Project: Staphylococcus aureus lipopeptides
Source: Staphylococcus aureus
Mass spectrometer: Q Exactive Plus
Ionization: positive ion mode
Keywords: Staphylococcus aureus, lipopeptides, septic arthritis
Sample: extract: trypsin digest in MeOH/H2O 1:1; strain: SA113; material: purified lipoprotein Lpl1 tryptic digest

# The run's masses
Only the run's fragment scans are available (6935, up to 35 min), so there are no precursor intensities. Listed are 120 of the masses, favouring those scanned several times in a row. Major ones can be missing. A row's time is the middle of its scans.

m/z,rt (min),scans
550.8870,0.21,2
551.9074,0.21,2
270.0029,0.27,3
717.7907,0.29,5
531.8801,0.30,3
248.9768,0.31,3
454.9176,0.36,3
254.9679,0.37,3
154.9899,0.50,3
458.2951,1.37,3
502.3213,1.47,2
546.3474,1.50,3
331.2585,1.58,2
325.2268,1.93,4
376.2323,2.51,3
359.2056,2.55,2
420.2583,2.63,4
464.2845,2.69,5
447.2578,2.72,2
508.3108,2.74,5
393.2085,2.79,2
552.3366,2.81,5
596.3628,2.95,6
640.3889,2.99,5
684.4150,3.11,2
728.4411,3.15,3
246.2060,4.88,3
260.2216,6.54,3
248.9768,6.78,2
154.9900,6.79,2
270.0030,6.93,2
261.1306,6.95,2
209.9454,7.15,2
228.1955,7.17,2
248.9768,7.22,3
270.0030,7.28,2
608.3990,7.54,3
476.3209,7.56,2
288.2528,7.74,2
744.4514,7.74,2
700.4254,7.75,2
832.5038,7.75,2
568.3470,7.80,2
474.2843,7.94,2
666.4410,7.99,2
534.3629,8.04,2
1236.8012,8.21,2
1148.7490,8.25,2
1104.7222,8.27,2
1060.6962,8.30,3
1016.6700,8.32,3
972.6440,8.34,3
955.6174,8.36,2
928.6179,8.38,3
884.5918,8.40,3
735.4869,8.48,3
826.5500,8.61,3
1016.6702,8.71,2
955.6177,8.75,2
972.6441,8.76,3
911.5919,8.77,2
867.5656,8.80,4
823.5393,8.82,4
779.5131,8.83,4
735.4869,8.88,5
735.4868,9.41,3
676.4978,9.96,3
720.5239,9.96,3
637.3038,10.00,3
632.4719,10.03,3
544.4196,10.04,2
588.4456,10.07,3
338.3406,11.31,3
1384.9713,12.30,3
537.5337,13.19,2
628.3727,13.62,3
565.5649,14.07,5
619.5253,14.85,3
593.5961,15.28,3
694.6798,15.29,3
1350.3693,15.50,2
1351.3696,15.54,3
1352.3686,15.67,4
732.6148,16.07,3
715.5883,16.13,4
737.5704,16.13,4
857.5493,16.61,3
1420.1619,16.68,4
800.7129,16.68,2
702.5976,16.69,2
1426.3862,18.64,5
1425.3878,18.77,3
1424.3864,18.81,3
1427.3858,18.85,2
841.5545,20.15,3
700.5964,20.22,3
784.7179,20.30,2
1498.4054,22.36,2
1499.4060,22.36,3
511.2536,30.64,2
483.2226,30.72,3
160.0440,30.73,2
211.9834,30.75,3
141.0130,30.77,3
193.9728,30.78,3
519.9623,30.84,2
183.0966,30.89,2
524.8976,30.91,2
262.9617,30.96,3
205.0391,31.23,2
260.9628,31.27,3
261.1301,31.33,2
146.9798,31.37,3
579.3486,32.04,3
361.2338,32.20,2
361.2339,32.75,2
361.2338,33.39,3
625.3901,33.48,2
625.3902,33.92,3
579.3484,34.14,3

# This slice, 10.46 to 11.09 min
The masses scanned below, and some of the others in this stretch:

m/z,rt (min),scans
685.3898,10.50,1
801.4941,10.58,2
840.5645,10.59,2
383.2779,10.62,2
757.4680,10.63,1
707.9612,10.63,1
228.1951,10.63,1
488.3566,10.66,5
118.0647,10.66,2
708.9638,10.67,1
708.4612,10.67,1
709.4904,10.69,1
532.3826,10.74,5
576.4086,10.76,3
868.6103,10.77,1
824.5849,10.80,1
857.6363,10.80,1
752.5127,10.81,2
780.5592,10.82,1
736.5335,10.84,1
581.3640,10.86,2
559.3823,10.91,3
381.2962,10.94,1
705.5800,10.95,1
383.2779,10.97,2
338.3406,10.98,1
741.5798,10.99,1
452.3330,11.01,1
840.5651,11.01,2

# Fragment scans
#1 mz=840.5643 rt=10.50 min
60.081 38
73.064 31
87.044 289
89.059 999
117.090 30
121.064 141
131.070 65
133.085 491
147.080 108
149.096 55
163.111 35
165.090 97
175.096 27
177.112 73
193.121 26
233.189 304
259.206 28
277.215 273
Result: C42H82NO15+; most likely C42H78O15 as [M+NH4]+. No structure assigned. (p = 0.73).
Peaks: 277.215 = C18H29O2+; 233.189 = C16H25O+; 177.112 = C8H17O4+; 165.090 = C10H13O2+; 149.096 = C10H13O+; 147.080 = C10H11O+; 133.085 = C6H13O3+; 131.070 = C6H11O3+; 121.064 = C8H9O+; 89.059 = C4H9O2+; 87.044 = C4H7O2+

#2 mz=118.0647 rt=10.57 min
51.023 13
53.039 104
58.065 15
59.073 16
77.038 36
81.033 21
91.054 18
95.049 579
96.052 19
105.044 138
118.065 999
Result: Ion formula probably C8H8N+.

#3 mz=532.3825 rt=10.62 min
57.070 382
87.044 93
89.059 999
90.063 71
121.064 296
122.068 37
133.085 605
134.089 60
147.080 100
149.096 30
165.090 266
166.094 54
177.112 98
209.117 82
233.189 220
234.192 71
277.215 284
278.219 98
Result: Likely CC(C)(C)CC(C)(C)c1ccc(OCCOCCOCCOCCOCCOCCOCCO)cc1 (C28H50O8, [M+NH4]+). (p = 0.78). Likely class: Benzene and substituted derivatives.
Structure candidates for C28H50O8 [M+NH4]+, most likely first: CC(C)(C)CC(C)(C)c1ccc(OCCOCCOCCOCCOCCOCCOCCO)cc1, p=0.78; something else, p=0.22
Peaks: 277.215 = C18H29O2+ (piece *CCOCCOc1ccc(C(C)(C)CC(C)(C)C)cc1); 233.189 = C16H25O+ (piece *CCOc1ccc(C(C)(C)CC(C)(C)C)cc1); 209.117 = C12H17O3+; 165.090 = C10H13O2+; 147.080 = C10H11O+; 121.064 = C8H9O+; 87.044 = C4H7O2+; 57.070 = C4H9+ (piece *C(C)(C)C)

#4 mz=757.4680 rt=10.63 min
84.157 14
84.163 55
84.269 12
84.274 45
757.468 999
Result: Ion formula C38H70NaO13+; adduct and structure open. This ion alone may not settle the call.

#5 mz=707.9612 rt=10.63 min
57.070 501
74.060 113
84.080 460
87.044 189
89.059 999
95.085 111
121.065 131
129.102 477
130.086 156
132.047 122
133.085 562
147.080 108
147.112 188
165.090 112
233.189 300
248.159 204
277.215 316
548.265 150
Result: Small ions: 147.112 C6H15N2O2+, 133.085 C6H13O3+, 130.086 C6H12NO2+, 129.102 C6H13N2O+, 121.065 C8H9O+, 95.085 C7H11+, 89.059 C4H9O2+, 87.044 C4H7O2+, 84.080 C5H10N+, 74.060 C3H8NO+, 57.070 C4H9+. Commonly read as 133.085 (polyethylene glycol unit), 89.059 (polyethylene glycol unit), 84.080 (lysine or pipecolate immonium), though other structures fit.

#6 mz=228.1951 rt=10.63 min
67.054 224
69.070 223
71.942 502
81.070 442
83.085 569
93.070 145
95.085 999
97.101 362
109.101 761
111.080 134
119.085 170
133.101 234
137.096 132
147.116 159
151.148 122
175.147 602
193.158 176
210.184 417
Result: Ion formula C13H26NO2+; adduct and structure open. (p = 1.00). Likely class: Fatty Acyls.
Peaks: 210.184 = C13H24NO+ loss of H2O; 193.158 = C13H21O+ loss of H2O + NH3; 175.147 = C13H19+ loss of 2 H2O + NH3; 151.148 = C11H19+ loss of C2H7NO2; 147.116 = C11H15+; 133.101 = C10H13+; 119.085 = C9H11+; 111.080 = C7H11O+ loss of C6H15NO; 109.101 = C8H13+ loss of C5H13NO2; 97.101 = C7H13+ loss of C6H13NO2; 95.085 = C7H11+ loss of C6H15NO2; 93.070 = C7H9+; 83.085 = C6H11+ loss of C7H15NO2; 81.070 = C6H9+ loss of C7H17NO2; 69.070 = C5H9+ loss of C8H17NO2; 67.054 = C5H7+ loss of C8H19NO2

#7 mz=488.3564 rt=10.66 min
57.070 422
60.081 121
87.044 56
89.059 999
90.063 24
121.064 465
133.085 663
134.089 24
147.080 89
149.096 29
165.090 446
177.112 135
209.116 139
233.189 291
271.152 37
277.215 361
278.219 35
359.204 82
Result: Likely CC(C)(C)CC(C)(C)c1ccc(OCCOCCOCCOCCOCCOCCO)cc1 (C26H46O7, [M+NH4]+). (p = 0.77). Likely class: Benzene and substituted derivatives.
Structure candidates for C26H46O7 [M+NH4]+, most likely first: CC(C)(C)CC(C)(C)c1ccc(OCCOCCOCCOCCOCCOCCO)cc1, p=0.77; something else, p=0.23
Peaks: 233.189 = C16H25O+ (piece *CCOc1ccc(C(C)(C)CC(C)(C)C)cc1); 209.116 = C12H17O3+; 165.090 = C10H13O2+; 147.080 = C10H11O+; 121.064 = C8H9O+; 87.044 = C4H7O2+; 57.070 = C4H9+ (piece *C(C)(C)C)

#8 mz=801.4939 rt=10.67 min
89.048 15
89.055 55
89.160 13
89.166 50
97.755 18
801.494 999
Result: Ion formula C40H74NaO14+; adduct and structure open. This ion alone may not settle the call.

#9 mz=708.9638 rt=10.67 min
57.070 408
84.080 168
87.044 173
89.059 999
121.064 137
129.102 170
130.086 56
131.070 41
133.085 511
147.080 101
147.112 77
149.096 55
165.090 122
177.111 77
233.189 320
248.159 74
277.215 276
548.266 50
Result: Small ions: 149.096 C10H13O+, 147.112 C6H15N2O2+, 133.085 C6H13O3+, 130.086 C6H12NO2+, 129.102 C6H13N2O+, 121.064 C8H9O+, 89.059 C4H9O2+, 87.044 C4H7O2+, 84.080 C5H10N+, 57.070 C4H9+. Commonly read as 133.085 (polyethylene glycol unit), 89.059 (polyethylene glycol unit), 84.080 (lysine or pipecolate immonium), though other structures fit.

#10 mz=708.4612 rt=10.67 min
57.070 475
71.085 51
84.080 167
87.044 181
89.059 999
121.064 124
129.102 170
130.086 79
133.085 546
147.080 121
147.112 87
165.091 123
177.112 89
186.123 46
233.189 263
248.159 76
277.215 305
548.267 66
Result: Small ions: 165.091 C10H13O2+, 147.112 C6H15N2O2+, 133.085 C6H13O3+, 130.086 C6H12NO2+, 129.102 C6H13N2O+, 121.064 C8H9O+, 89.059 C4H9O2+, 87.044 C4H7O2+, 84.080 C5H10N+, 71.085 C5H11+, 57.070 C4H9+. Commonly read as 133.085 (polyethylene glycol unit), 89.059 (polyethylene glycol unit), 84.080 (lysine or pipecolate immonium), though other structures fit.

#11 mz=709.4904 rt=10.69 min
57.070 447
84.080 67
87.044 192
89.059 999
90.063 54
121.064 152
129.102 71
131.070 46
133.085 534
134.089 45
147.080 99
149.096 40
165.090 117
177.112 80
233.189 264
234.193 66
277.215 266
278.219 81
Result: [M+NH4]+ of C36H66O12; best candidate, uncertain: Octoxynol-11, CC(C)(C)CC(C)(C)c1ccc(OCCOCCOCCOCCOCCOCCOCCOCCOCCOCCOCCO)cc1. The selected precursor is its M+1 isotope peak. (p = 0.70)

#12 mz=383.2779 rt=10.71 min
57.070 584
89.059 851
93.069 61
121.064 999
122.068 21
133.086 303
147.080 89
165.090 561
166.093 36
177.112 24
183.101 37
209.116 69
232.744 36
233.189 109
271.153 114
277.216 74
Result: Likely Triton X-45(n=4), CC(C)(C)CC(C)(C)c1ccc(OCCOCCOCCOCCO)cc1 (C22H38O5, [M+H]+). (p = 0.77). Likely class: Benzene and substituted derivatives.
Structure candidates for C22H38O5 [M+H]+, most likely first: Triton X-45(n=4), CC(C)(C)CC(C)(C)c1ccc(OCCOCCOCCOCCO)cc1, p=0.77; something else, p=0.23
Peaks: 277.216 = C18H29O2+ (piece *CCOCCOc1ccc(C(C)(C)CC(C)(C)C)cc1); 271.153 = C14H23O5+ (piece *c1ccc(OCCOCCOCCOCCO)cc1); 233.189 = C16H25O+ (piece *CCOc1ccc(C(C)(C)CC(C)(C)C)cc1); 209.116 = C12H17O3+ loss of C10H22O2; 165.090 = C10H13O2+; 147.080 = C10H11O+; 121.064 = C8H9O+; 93.069 = C7H9+; 57.070 = C4H9+ (piece *C(C)(C)C)

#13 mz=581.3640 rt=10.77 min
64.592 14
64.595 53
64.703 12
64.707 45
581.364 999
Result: Ion formula C30H54NaO9+; adduct and structure open. This ion alone may not settle the call.

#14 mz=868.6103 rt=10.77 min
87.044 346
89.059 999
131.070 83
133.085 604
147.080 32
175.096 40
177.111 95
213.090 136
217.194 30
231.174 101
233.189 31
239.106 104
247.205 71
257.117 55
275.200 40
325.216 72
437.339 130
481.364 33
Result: Small ions: 133.085 C6H13O3+, 131.070 C6H11O3+, 89.059 C4H9O2+, 87.044 C4H7O2+. Commonly read as 133.085 (polyethylene glycol unit), 89.059 (polyethylene glycol unit), though other structures fit.

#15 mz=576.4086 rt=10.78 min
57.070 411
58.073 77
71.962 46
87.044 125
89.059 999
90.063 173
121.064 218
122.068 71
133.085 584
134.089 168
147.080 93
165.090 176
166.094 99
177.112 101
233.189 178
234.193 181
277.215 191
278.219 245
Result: Likely Anapoe-X-114, CC(C)(C)CC(C)(C)c1ccc(OCCOCCOCCOCCOCCOCCOCCOCCO)cc1 (C30H54O9, [M+NH4]+). (p = 0.71). Likely class: Benzene and substituted derivatives.
Structure candidates for C30H54O9 [M+NH4]+, most likely first: Anapoe-X-114, CC(C)(C)CC(C)(C)c1ccc(OCCOCCOCCOCCOCCOCCOCCOCCO)cc1, p=0.71; something else, p=0.29
Peaks: 277.215 = C18H29O2+ (piece *CCOCCOc1ccc(C(C)(C)CC(C)(C)C)cc1); 233.189 = C16H25O+ (piece *CCOc1ccc(C(C)(C)CC(C)(C)C)cc1); 177.112 = C8H17O4+ (piece *CCOCCOCCOCCO); 165.090 = C10H13O2+; 147.080 = C10H11O+; 133.085 = C6H13O3+ (piece *CCOCCOCCO); 121.064 = C8H9O+; 89.059 = C4H9O2+ (piece *CCOCCO); 87.044 = C4H7O2+; 57.070 = C4H9+ (piece *C(C)(C)C)

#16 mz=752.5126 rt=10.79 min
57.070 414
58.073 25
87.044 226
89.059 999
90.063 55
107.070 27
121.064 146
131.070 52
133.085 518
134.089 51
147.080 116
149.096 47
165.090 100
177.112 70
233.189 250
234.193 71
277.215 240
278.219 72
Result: Likely CC(C)(C)CC(C)(C)c1ccc(OCCOCCOCCOCCOCCOCCOCCOCCOCCOCCOCCOCCO)cc1 (C38H70O13, [M+NH4]+). (p = 0.75). Likely class: Benzene and substituted derivatives.
Structure candidates for C38H70O13 [M+NH4]+, most likely first: CC(C)(C)CC(C)(C)c1ccc(OCCOCCOCCOCCOCCOCCOCCOCCOCCOCCOCCOCCO)cc1, p=0.75; CCCCCCCCc1ccc(OCCOCCOCCOCCOCCOCCOCCOCCOCCOCCOCCOCCO)cc1, p=0.04; something else, p=0.21
Peaks: 277.215 = C18H29O2+ (piece *CCOCCOc1ccc(C(C)(C)CC(C)(C)C)cc1); 233.189 = C16H25O+ (piece *CCOc1ccc(C(C)(C)CC(C)(C)C)cc1); 177.112 = C8H17O4+ (piece *CCOCCOCCOCCO); 165.090 = C10H13O2+; 149.096 = C10H13O+; 147.080 = C10H11O+; 133.085 = C6H13O3+ (piece *CCOCCOCCO); 131.070 = C6H11O3+; 121.064 = C8H9O+; 89.059 = C4H9O2+ (piece *CCOCCO); 87.044 = C4H7O2+; 57.070 = C4H9+ (piece *C(C)(C)C)

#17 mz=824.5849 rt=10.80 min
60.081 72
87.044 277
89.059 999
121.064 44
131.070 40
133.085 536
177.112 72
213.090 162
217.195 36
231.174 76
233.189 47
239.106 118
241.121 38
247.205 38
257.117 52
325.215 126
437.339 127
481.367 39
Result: Small ions: 133.085 C6H13O3+, 89.059 C4H9O2+, 87.044 C4H7O2+, 60.081 C3H10N+. Commonly read as 133.085 (polyethylene glycol unit), 89.059 (polyethylene glycol unit), though other structures fit.

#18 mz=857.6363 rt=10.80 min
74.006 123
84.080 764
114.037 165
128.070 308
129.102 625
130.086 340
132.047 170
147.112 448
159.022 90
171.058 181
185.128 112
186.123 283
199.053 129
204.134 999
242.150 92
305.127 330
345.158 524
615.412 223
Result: Small ions: 147.112 C6H15N2O2+, 130.086 C6H12NO2+, 129.102 C6H13N2O+, 128.070 C6H10NO2+, 84.080 C5H10N+. Commonly read as 84.080 (lysine or pipecolate immonium), though other structures fit.

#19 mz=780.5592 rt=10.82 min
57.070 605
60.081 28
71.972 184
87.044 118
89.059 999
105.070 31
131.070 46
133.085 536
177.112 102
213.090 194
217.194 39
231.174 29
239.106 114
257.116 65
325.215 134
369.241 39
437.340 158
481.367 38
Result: Small ions: 133.085 C6H13O3+, 89.059 C4H9O2+, 87.044 C4H7O2+, 57.070 C4H9+. Commonly read as 133.085 (polyethylene glycol unit), 89.059 (polyethylene glycol unit), though other structures fit.

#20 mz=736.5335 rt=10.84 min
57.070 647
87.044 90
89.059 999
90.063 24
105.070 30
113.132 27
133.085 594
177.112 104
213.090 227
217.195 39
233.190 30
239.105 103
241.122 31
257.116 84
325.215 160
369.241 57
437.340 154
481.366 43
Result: Small ions: 133.085 C6H13O3+, 89.059 C4H9O2+, 87.044 C4H7O2+, 57.070 C4H9+. Commonly read as 133.085 (polyethylene glycol unit), 89.059 (polyethylene glycol unit), though other structures fit.

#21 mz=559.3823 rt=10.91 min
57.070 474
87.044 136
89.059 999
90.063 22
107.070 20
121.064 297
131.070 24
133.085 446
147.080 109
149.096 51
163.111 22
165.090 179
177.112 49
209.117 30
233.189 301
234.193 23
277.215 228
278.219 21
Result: Likely Anapoe-X-114, CC(C)(C)CC(C)(C)c1ccc(OCCOCCOCCOCCOCCOCCOCCOCCO)cc1 (C30H54O9, [M+H]+). (p = 0.70). Likely class: Benzene and substituted derivatives.
Structure candidates for C30H54O9 [M+H]+, most likely first: Anapoe-X-114, CC(C)(C)CC(C)(C)c1ccc(OCCOCCOCCOCCOCCOCCOCCOCCO)cc1, p=0.70; something else, p=0.30
Peaks: 277.215 = C18H29O2+ (piece *CCOCCOc1ccc(C(C)(C)CC(C)(C)C)cc1); 233.189 = C16H25O+ (piece *CCOc1ccc(C(C)(C)CC(C)(C)C)cc1); 177.112 = C8H17O4+ (piece *CCOCCOCCOCCO); 165.090 = C10H13O2+; 149.096 = C10H13O+; 147.080 = C10H11O+; 133.085 = C6H13O3+ (piece *CCOCCOCCO); 121.064 = C8H9O+; 89.059 = C4H9O2+ (piece *CCOCCO); 87.044 = C4H7O2+; 57.070 = C4H9+ (piece *C(C)(C)C)

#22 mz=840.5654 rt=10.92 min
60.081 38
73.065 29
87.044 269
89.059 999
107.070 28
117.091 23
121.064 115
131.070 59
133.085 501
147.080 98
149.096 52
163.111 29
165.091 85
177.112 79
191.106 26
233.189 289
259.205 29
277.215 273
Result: C42H82NO15+; most likely C42H78O15 as [M+NH4]+. No structure assigned. (p = 0.73).
Peaks: 277.215 = C18H29O2+; 233.189 = C16H25O+; 177.112 = C8H17O4+; 165.091 = C10H13O2+; 149.096 = C10H13O+; 147.080 = C10H11O+; 133.085 = C6H13O3+; 131.070 = C6H11O3+; 121.064 = C8H9O+; 89.059 = C4H9O2+; 87.044 = C4H7O2+

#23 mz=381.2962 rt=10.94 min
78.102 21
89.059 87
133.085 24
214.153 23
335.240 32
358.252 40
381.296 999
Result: Small ions: 133.085 C6H13O3+, 89.059 C4H9O2+. Commonly read as 133.085 (polyethylene glycol unit), 89.059 (polyethylene glycol unit), though other structures fit.

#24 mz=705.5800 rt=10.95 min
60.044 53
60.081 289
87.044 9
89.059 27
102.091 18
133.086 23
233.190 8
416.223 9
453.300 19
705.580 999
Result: Small ions: 133.086 C6H13O3+, 102.091 C5H12NO+, 89.059 C4H9O2+, 60.081 C3H10N+, 60.044 C2H6NO+.

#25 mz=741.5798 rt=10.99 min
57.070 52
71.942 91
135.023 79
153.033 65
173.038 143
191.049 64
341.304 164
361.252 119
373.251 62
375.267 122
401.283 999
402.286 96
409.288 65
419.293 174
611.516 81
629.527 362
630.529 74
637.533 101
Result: Formula candidates: C50H77O4+ 0.53. If right, neutral C50H76O4, [M+H]+. Assuming C50H77O4+: fragment formulas: 637.533 C46H69O+, 629.527 C44H69O2+, 611.516 C44H67O+, 419.293 C29H39O2+, 409.288 C31H37+, 401.283 C29H37O+, 375.267 C27H35O+, 373.251 C27H33O+, 361.252 C26H33O+, 341.304 C21H41O3+, 57.070 C4H9+.

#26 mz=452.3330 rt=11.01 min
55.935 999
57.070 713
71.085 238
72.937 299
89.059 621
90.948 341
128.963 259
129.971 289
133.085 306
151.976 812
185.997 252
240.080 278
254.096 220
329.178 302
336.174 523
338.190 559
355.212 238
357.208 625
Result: Small ions: 133.085 C6H13O3+, 89.059 C4H9O2+, 71.085 C5H11+, 57.070 C4H9+. Commonly read as 133.085 (polyethylene glycol unit), 89.059 (polyethylene glycol unit), though other structures fit.

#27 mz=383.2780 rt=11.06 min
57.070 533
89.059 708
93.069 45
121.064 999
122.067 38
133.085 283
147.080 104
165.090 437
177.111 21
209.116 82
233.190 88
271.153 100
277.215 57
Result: Ion formula C22H39O5+; adduct and structure open. (p = 1.00). Likely class: Benzene and substituted derivatives.
Peaks: 277.215 = C18H29O2+ loss of C4H10O3; 271.153 = C14H23O5+ loss of C8H16; 233.190 = C16H25O+ loss of C6H14O4; 209.116 = C12H17O3+ loss of C10H22O2; 165.090 = C10H13O2+; 147.080 = C10H11O+; 121.064 = C8H9O+; 93.069 = C7H9+; 57.070 = C4H9+

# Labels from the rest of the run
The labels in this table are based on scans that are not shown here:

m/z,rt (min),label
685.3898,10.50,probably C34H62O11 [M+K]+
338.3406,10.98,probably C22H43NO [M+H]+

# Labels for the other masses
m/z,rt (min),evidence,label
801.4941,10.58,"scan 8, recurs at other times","probably C40H74NaO14+ (perhaps background, or a peak's tail)"
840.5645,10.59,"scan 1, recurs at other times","probably C42H78O15 [M+NH4]+ (perhaps background, or a peak's tail)"
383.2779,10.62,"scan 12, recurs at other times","likely Triton X-45(n=4), C22H38O5 [M+H]+, usually a lab contaminant (perhaps background, or a peak's tail)"
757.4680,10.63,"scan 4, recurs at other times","probably C38H70NaO13+ (perhaps background, or a peak's tail)"
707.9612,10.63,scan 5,no label
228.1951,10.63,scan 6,C13H26NO2+
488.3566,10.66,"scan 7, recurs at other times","likely CC(C)(C)CC(C)(C)c1ccc(OCCOCCOCCOCCOCCOCCO)cc1, C26H46O7 [M+NH4]+, usually a lab contaminant (perhaps background, or a peak's tail)"
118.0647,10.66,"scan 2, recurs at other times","tentatively C8H8N+ (perhaps background, or a peak's tail)"
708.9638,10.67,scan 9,no label
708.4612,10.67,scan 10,no label
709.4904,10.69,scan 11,perhaps an isotope peak of C36H70NO12+
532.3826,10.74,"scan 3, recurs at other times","likely CC(C)(C)CC(C)(C)c1ccc(OCCOCCOCCOCCOCCOCCOCCO)cc1, C28H50O8 [M+NH4]+, usually a lab contaminant (perhaps background, or a peak's tail)"
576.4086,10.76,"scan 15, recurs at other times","likely Anapoe-X-114, C30H54O9 [M+NH4]+, usually a lab contaminant (perhaps background, or a peak's tail)"
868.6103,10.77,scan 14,no label
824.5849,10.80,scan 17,no label
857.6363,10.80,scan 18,no label
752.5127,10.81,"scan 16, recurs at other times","likely CC(C)(C)CC(C)(C)c1ccc(OCCOCCOCCOCCOCCOCCOCCOCCOCCOCCOCCOCCO)cc1, C38H70O13 [M+NH4]+, usually a lab contaminant (perhaps background, or a peak's tail)"
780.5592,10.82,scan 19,no label
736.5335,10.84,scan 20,no label
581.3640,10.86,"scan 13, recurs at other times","probably C30H54NaO9+ (perhaps background, or a peak's tail)"
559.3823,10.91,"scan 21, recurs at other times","likely Anapoe-X-114, C30H54O9 [M+H]+, usually a lab contaminant (perhaps background, or a peak's tail)"
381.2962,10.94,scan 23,no label
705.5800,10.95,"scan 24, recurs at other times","no label (perhaps background, or a peak's tail)"
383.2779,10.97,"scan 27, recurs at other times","C22H39O5+ (perhaps background, or a peak's tail)"
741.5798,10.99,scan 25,no label
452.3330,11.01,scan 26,no label
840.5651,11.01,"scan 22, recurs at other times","probably C42H78O15 [M+NH4]+ (perhaps background, or a peak's tail)"